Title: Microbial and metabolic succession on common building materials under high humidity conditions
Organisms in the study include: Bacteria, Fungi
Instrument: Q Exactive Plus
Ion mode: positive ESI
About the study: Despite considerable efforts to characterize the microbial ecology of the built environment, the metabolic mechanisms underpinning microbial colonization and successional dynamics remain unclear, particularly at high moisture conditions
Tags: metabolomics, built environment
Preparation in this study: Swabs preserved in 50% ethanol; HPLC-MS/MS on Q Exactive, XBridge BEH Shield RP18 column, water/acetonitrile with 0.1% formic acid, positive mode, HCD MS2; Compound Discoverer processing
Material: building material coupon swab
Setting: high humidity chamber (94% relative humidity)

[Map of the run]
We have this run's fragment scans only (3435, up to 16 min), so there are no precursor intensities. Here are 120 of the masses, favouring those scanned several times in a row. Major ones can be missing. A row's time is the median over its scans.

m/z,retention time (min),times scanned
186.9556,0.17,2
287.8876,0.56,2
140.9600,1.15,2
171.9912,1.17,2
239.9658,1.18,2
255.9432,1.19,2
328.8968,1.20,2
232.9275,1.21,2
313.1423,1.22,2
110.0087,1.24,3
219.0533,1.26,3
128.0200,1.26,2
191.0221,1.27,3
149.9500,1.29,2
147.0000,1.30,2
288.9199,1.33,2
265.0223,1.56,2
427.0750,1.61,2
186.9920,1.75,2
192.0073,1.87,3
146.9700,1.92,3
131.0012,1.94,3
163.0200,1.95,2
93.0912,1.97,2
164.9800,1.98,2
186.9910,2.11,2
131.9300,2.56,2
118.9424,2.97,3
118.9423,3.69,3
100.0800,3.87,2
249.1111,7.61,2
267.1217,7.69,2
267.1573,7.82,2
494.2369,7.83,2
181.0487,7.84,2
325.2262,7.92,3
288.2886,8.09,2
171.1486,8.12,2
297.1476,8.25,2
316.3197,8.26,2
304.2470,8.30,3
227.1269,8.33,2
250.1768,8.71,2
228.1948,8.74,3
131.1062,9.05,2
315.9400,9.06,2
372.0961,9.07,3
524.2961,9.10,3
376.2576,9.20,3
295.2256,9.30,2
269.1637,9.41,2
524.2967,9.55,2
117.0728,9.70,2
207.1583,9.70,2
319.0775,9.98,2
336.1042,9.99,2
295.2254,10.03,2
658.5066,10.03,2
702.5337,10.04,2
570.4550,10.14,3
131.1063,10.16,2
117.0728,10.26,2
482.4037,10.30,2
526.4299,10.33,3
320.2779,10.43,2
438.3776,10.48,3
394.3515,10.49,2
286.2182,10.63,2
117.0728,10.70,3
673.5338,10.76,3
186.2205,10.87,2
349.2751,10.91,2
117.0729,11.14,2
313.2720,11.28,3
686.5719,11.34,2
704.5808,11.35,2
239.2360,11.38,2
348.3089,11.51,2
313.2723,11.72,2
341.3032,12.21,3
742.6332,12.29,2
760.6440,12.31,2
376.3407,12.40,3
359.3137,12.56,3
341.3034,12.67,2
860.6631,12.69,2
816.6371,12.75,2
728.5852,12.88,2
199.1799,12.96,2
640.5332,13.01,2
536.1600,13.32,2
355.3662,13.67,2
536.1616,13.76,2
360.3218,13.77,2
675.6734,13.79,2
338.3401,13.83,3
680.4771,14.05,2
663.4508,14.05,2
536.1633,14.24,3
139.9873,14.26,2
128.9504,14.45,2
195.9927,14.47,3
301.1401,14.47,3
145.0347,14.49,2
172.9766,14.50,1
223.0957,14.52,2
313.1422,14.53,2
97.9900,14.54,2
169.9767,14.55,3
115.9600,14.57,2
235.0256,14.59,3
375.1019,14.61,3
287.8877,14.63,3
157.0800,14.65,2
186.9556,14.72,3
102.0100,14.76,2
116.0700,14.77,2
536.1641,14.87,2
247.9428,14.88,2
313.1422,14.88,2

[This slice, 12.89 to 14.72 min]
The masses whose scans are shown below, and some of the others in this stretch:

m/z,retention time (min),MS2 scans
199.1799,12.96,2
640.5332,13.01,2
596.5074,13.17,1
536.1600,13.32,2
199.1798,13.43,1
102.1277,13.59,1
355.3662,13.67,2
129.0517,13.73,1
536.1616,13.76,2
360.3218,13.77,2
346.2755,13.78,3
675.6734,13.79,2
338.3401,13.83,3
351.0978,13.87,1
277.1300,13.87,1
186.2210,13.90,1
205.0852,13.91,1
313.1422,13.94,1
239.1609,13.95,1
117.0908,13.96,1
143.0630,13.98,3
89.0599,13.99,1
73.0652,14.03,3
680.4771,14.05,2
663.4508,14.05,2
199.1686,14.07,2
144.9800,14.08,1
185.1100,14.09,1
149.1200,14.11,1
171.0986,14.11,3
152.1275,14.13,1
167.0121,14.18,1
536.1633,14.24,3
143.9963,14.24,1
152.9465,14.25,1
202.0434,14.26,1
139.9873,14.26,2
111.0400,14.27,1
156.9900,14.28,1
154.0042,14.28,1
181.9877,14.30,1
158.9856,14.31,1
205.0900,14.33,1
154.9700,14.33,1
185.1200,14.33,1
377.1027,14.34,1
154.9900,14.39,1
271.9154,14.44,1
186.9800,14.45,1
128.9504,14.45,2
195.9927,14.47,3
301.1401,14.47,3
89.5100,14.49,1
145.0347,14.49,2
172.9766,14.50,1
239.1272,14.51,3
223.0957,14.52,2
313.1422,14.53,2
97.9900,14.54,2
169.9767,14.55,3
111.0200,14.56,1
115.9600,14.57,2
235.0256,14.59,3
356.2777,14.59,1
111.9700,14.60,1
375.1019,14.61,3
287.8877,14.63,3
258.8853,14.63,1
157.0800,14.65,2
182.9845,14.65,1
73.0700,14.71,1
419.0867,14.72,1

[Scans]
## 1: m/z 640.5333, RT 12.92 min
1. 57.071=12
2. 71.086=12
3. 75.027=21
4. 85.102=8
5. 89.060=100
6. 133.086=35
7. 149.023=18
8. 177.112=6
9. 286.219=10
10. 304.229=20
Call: Composition C34H74NO9+; not identified further. Class: Organooxygen compounds.
Peak formulas, by exact mass:
- 57.071: C4H9+
- 71.086: C5H11+
- 85.102: C6H13+
- 149.023: C8H5O3+
- 286.219: C19H28NO+
- 304.229: C19H30NO2+

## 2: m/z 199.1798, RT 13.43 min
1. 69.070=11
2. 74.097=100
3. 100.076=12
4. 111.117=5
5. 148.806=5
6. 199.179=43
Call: Ion C11H23N2O+, likely [M+H]+ of C11H22N2O; structure open. Class: Organic carbonic acids and derivatives.
Peak formulas, by exact mass:
- 69.070: C5H9+
- 74.097: C4H12N+
- 100.076: C5H10NO+
- 111.117: C8H15+
- 199.179: precursor
Possible structures for C11H22N2O [M+H]+ (probability):
- 3-cyclohexyl-1,1-diethylurea, CCN(CC)C(=O)NC1CCCCC1 (0.22)
- other (0.78)

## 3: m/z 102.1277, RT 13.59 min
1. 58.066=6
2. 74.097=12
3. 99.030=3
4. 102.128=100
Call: Ion C6H16N+, likely [M+H]+ of C6H15N; structure open. Class: Organonitrogen compounds.
Peak formulas, by exact mass:
- 58.066: C3H8N+
- 74.097: C4H12N+
- 102.128: precursor
Possible structures for C6H15N [M+H]+ (probability):
- Triethylamine, CCN(CC)CC (0.41)
- hexylamine, CCCCCCN (0.27)
- other (0.32)

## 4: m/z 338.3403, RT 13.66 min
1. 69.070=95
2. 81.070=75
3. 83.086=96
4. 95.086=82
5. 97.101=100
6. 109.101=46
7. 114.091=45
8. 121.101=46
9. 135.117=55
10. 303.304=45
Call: Composition C22H44NO+; not identified further. Class: Fatty Acyls. Possibly formed in the source.
Peak formulas, by exact mass:
- 69.070: C5H9+
- 81.070: C6H9+
- 83.086: C6H11+
- 95.086: C7H11+
- 97.101: C7H13+
- 109.101: C8H13+
- 114.091: C6H12NO+
- 121.101: C9H13+
- 135.117: C10H15+
- 303.304: C22H39+

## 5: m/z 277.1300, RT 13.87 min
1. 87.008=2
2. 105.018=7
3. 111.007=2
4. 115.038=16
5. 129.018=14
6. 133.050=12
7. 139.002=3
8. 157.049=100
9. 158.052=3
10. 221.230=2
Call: C12H20O7, seen as [M+H]+. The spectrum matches Triethyl citrate, CCOC(=O)CC(O)(CC(=O)OCC)C(=O)OCC (MSI level 2). (Carboxylic acids and derivatives).
Peak formulas, by exact mass:
- 87.008: C3H3O3+
- 105.018: C3H5O4+
- 111.007: C5H3O3+
- 115.038: C5H7O3+
- 129.018: C5H5O4+
- 133.050: C5H9O4+
- 157.049: C7H9O4+

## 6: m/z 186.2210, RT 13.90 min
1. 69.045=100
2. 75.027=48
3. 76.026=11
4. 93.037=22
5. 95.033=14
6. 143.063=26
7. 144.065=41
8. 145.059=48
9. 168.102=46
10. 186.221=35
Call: Composition C12H28N+; not identified further. This scan alone may not settle the call. Some main peaks are unassigned, so the spectrum may be mixed.

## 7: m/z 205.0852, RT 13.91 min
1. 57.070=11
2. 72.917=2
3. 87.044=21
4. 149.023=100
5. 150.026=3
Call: [M+H-H2O]+ of C12H14O4; best candidate, uncertain: Monobutyl phthalate, CCCCOC(=O)c1ccccc1C(=O)O.
Peak formulas, by exact mass:
- 57.070: C4H9+
- 87.044: C4H7O2+
- 149.023: C8H5O3+
Possible structures for C12H14O4 [M+H-H2O]+ (probability):
- Monobutyl phthalate, CCCCOC(=O)c1ccccc1C(=O)O (0.66)
- other (0.34)

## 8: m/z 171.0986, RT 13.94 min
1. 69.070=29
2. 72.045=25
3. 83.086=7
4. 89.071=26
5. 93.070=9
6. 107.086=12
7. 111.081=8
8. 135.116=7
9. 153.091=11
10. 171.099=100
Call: No annotation.

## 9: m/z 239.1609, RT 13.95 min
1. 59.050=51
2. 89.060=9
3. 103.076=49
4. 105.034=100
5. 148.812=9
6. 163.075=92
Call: Tentative composition C14H23O3+. This scan alone may not settle the call.
Peak formulas, by exact mass:
- 59.050: C3H7O+
- 103.076: C5H11O2+
- 105.034: C7H5O+

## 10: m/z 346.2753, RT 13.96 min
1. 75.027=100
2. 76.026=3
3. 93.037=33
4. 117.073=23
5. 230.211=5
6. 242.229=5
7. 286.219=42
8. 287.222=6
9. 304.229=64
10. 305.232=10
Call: Mass differences fit C3H6 to 304.229. Ranked ion formulas (unconfirmed): C19H40NO2S+, score 0.09.

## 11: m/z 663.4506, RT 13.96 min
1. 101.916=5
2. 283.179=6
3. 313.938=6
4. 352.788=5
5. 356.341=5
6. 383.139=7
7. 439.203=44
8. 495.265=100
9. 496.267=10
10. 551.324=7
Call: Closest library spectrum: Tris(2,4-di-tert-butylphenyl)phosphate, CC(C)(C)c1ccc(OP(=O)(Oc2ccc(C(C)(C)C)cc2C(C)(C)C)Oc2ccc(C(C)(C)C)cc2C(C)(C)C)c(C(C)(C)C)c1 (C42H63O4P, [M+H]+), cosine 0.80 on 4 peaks; too weak to name it.

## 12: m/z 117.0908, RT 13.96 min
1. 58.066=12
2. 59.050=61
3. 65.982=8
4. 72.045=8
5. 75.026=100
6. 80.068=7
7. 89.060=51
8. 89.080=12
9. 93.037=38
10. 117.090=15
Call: Composition C6H13O2+; not identified further. This scan alone may not settle the call. Some main peaks are unassigned, so the spectrum may be mixed.

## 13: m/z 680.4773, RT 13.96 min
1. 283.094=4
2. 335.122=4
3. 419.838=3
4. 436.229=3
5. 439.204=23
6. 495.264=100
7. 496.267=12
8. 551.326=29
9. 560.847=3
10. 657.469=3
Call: Tentatively Tris(2,4-di-tert-butylphenyl)phosphate, CC(C)(C)c1ccc(OP(=O)(Oc2ccc(C(C)(C)C)cc2C(C)(C)C)Oc2ccc(C(C)(C)C)cc2C(C)(C)C)c(C(C)(C)C)c1 or a related isomer (C42H63O4P, [M+NH4]+).
Peak formulas, by exact mass:
- 439.204: C26H32O4P+
- 495.264: C30H40O4P+
- 551.326: C34H48O4P+
Possible structures for C42H63O4P [M+NH4]+ (probability):
- Tris(2,4-di-tert-butylphenyl)phosphate, CC(C)(C)c1ccc(OP(=O)(Oc2ccc(C(C)(C)C)cc2C(C)(C)C)Oc2ccc(C(C)(C)C)cc2C(C)(C)C)c(C(C)(C)C)c1 (0.34)
- tris(3,5-ditert-butylphenyl) phosphate, CC(C)(C)c1cc(OP(=O)(Oc2cc(C(C)(C)C)cc(C(C)(C)C)c2)Oc2cc(C(C)(C)C)cc(C(C)(C)C)c2)cc(C(C)(C)C)c1 (0.03)
- other (0.63)

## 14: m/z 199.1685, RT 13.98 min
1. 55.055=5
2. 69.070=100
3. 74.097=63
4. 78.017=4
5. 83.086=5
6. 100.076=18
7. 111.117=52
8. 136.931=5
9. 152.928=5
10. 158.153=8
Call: Ion C12H23O2+, likely [M+H]+ of C12H22O2; structure open.
Peak formulas, by exact mass:
- 55.055: C4H7+
- 69.070: C5H9+
- 83.086: C6H11+
- 111.117: C8H15+

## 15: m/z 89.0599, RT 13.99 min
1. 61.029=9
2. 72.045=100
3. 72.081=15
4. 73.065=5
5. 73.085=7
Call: Tentative composition C4H9O2+. Possibly formed in the source. Some main peaks are unassigned, so the spectrum may be mixed.

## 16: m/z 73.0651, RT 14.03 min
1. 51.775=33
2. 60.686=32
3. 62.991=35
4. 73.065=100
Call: Composition C4H9O+; not identified further. This scan alone may not settle the call.

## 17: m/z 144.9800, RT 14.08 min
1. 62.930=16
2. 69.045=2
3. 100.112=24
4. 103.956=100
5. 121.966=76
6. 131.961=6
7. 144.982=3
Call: Reads as inorganic or metal-containing ion. This scan alone may not settle the call.

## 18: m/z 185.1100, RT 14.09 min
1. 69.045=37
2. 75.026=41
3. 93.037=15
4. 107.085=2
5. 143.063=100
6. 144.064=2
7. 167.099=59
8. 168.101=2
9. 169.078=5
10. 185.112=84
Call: Mass differences fit H2O to 167.099, C3H6 to 143.063. Fragments with one fitting formula: 69.045 C3H5N2+.

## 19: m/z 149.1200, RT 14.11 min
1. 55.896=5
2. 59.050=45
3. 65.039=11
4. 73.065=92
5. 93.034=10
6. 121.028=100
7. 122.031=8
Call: Unassigned.

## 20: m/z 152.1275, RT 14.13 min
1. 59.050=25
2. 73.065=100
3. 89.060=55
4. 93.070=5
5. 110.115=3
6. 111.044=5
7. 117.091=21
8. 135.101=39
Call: [M+NH4]+ of C6H14O3, probably 2-(2-Ethoxyethoxy)ethanol, CCOCCOCCO. Class: Organooxygen compounds.
Peak formulas, by exact mass:
- 59.050: C3H7O+
- 73.065: C4H9O+
- 89.060: C4H9O2+
- 117.091: C6H13O2+
- 135.101: C6H15O3+
Possible structures for C6H14O3 [M+NH4]+ (probability):
- 2-(2-Ethoxyethoxy)ethanol, CCOCCOCCO (0.81)
- other (0.19)

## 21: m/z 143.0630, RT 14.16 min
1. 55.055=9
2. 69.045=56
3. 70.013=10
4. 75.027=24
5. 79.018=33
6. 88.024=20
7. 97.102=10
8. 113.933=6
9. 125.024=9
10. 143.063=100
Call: Ion C6H11N2S+, likely [M+H]+ of C6H10N2S; structure open.
Peak formulas, by exact mass:
- 55.055: C4H7+
- 69.045: C3H5N2+
- 75.027: C3H7S+
- 143.063: precursor
Possible structures for C6H10N2S [M+H]+ (probability):
- 3-imidazol-1-ylpropane-1-thiol, SCCCn1ccnc1 (0.14)
- 1-imidazol-1-ylpropane-2-thiol, CC(S)Cn1ccnc1 (0.04)
- other (0.82)

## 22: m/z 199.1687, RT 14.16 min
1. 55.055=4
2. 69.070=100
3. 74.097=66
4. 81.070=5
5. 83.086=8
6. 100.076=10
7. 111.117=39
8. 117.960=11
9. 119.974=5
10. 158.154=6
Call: Ion C12H23O2+, likely [M+H]+ of C12H22O2; structure open.
Peak formulas, by exact mass:
- 55.055: C4H7+
- 69.070: C5H9+
- 81.070: C6H9+
- 83.086: C6H11+
- 111.117: C8H15+

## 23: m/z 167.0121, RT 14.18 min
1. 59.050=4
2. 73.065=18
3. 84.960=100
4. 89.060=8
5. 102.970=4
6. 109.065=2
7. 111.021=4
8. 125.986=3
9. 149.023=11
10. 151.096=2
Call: Reads as inorganic or metal-containing ion.

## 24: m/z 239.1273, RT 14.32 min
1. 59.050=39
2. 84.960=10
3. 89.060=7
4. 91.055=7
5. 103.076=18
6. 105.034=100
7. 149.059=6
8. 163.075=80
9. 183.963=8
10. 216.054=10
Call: Ion C13H19O4+, likely [M+H]+ of C13H18O4; structure open.
Peak formulas, by exact mass:
- 59.050: C3H7O+
- 89.060: C4H9O2+
- 91.055: C7H7+
- 103.076: C5H11O2+
- 105.034: C7H5O+
- 149.059: C9H9O2+
- 163.075: C10H11O2+
Possible structures for C13H18O4 [M+H]+ (probability):
- 2-[2-(2-methoxyethoxy)ethoxy]-1-phenylethanone, COCCOCCOCC(=O)c1ccccc1 (0.14)
- 1-(2-hydroxypropoxy)propan-2-yl benzoate, CC(O)COCC(C)OC(=O)c1ccccc1 (0.09)
- other (0.77)

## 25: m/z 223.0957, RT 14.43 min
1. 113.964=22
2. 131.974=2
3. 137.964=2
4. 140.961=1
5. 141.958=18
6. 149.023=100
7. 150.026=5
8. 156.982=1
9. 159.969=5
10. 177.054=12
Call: [M+H]+ of C12H14O4: Diethyl phthalate, CCOC(=O)c1ccccc1C(=O)OCC. Class: Benzene and substituted derivatives.
Peak formulas, by exact mass:
- 149.023: C8H5O3+
- 177.054: C10H9O3+
Possible structures for C12H14O4 [M+H]+ (probability):
- Diethyl phthalate, CCOC(=O)c1ccccc1C(=O)OCC (0.95)
- other (0.05)

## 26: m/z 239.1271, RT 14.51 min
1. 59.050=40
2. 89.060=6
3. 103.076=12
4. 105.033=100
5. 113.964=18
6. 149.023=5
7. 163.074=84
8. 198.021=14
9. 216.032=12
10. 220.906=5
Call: Ion C13H19O4+, likely [M+H]+ of C13H18O4; structure open.
Peak formulas, by exact mass:
- 59.050: C3H7O+
- 89.060: C4H9O2+
- 103.076: C5H11O2+
- 105.033: C7H5O+
- 163.074: C10H11O2+
Possible structures for C13H18O4 [M+H]+ (probability):
- 2-[2-(2-methoxyethoxy)ethoxy]-1-phenylethanone, COCCOCCOCC(=O)c1ccccc1 (0.14)
- 1-(2-hydroxypropoxy)propan-2-yl benzoate, CC(O)COCC(C)OC(=O)c1ccccc1 (0.09)
- other (0.77)

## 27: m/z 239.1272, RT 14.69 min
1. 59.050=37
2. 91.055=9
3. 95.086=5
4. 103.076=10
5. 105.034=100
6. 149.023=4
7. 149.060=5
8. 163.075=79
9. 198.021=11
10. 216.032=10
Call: Ion C13H19O4+, likely [M+H]+ of C13H18O4; structure open.
Peak formulas, by exact mass:
- 59.050: C3H7O+
- 91.055: C7H7+
- 95.086: C7H11+
- 103.076: C5H11O2+
- 105.034: C7H5O+
- 149.060: C9H9O2+
- 163.075: C10H11O2+
Possible structures for C13H18O4 [M+H]+ (probability):
- 2-[2-(2-methoxyethoxy)ethoxy]-1-phenylethanone, COCCOCCOCC(=O)c1ccccc1 (0.14)
- 1-(2-hydroxypropoxy)propan-2-yl benzoate, CC(O)COCC(C)OC(=O)c1ccccc1 (0.09)
- other (0.77)

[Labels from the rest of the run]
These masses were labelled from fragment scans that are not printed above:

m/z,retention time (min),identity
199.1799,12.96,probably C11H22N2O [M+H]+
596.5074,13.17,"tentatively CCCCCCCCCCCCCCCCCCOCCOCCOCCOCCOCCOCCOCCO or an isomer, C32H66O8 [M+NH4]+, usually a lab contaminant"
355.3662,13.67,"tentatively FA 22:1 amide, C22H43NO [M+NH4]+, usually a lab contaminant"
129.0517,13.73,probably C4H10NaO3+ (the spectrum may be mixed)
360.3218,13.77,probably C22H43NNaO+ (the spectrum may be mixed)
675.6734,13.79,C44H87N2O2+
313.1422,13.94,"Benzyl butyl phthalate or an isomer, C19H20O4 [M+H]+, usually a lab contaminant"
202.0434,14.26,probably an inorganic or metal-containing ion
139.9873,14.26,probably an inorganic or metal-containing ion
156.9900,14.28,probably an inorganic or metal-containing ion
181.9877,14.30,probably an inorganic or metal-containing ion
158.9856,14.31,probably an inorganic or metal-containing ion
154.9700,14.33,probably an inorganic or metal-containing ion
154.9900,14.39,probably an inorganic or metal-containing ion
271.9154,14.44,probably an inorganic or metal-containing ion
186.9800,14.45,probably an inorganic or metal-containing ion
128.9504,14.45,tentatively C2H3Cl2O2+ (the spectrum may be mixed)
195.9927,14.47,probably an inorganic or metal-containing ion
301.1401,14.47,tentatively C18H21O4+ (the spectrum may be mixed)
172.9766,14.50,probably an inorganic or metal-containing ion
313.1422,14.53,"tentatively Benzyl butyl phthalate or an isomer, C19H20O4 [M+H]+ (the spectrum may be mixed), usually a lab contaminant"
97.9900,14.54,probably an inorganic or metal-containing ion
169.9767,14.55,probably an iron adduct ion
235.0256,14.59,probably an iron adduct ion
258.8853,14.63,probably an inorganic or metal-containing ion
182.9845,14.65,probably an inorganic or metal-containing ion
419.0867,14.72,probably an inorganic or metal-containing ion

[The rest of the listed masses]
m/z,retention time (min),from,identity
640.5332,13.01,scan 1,"C34H74NO9+, in a PEG-type series, so probably a contaminant"
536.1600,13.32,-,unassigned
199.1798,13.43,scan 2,probably C11H22N2O [M+H]+
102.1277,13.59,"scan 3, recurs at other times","probably C6H15N [M+H]+ (perhaps background, or a peak's tail)"
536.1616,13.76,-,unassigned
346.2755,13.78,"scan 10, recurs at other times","unassigned (perhaps background, or a peak's tail)"
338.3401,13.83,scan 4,C22H44NO+
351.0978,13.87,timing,"probably [M+K]+ of the molecule that gives 313.1422 (Benzyl butyl phthalate or an isomer), usually a lab contaminant"
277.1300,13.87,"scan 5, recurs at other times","putatively Triethyl citrate, C12H20O7 [M+H]+, usually a lab contaminant (perhaps background, or a peak's tail)"
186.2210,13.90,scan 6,probably C12H28N+ (the spectrum may be mixed)
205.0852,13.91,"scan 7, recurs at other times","tentatively Monobutyl phthalate, C12H14O4 [M+H-H2O]+, usually a lab contaminant (perhaps background, or a peak's tail)"
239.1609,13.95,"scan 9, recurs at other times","tentatively C14H23O3+ (perhaps background, or a peak's tail)"
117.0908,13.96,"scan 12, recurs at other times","probably C6H13O2+ (the spectrum may be mixed) (perhaps background, or a peak's tail)"
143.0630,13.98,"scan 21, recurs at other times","probably C6H10N2S [M+H]+ (perhaps background, or a peak's tail)"
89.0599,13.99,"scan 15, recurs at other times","tentatively C4H9O2+ (the spectrum may be mixed) (perhaps background, or a peak's tail)"
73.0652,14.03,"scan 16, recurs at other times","probably C4H9O+ (perhaps background, or a peak's tail)"
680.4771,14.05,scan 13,"tentatively Tris(2,4-di-tert-butylphenyl)phosphate or an isomer, C42H63O4P [M+NH4]+, usually a lab contaminant"
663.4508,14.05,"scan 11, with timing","probably [M+H]+ of the molecule that gives 680.4771 (tentatively Tris(2,4-di-tert-butylphenyl)phosphate or an isomer), usually a lab contaminant"
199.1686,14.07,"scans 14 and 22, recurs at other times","probably C12H22O2 [M+H]+ (perhaps background, or a peak's tail)"
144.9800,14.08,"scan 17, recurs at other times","probably an inorganic or metal-containing ion (perhaps background, or a peak's tail)"
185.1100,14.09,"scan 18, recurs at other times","unassigned (perhaps background, or a peak's tail)"
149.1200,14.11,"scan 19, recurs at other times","unassigned (perhaps background, or a peak's tail)"
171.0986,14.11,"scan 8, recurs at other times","unassigned (perhaps background, or a peak's tail)"
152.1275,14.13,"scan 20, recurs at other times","likely 2-(2-Ethoxyethoxy)ethanol, C6H14O3 [M+NH4]+, usually a lab contaminant (perhaps background, or a peak's tail)"
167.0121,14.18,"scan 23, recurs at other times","probably an inorganic or metal-containing ion (perhaps background, or a peak's tail)"
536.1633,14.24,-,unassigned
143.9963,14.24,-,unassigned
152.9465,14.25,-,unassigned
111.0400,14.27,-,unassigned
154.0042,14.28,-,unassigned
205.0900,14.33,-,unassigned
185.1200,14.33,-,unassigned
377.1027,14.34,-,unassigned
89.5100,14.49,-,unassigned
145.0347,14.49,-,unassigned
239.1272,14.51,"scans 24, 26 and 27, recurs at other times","probably C13H18O4 [M+H]+ (perhaps background, or a peak's tail)"
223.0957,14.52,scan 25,"Diethyl phthalate, C12H14O4 [M+H]+, usually a lab contaminant"
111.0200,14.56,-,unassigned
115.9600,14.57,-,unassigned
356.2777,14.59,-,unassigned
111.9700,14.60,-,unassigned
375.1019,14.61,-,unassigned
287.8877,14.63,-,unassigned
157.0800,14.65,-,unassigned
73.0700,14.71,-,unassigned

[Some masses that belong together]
- At 13.94 min, 2 masses probably come from one molecule, Benzyl butyl phthalate or an isomer (C19H20O4), usually a lab contaminant: 313.1422 [M+H]+ and 351.0978 [M+K]+.
- At 14.05 min, 2 masses probably come from one molecule, tentatively Tris(2,4-di-tert-butylphenyl)phosphate or an isomer (C42H63O4P), usually a lab contaminant: 680.4771 [M+NH4]+ and 663.4508 [M+H]+.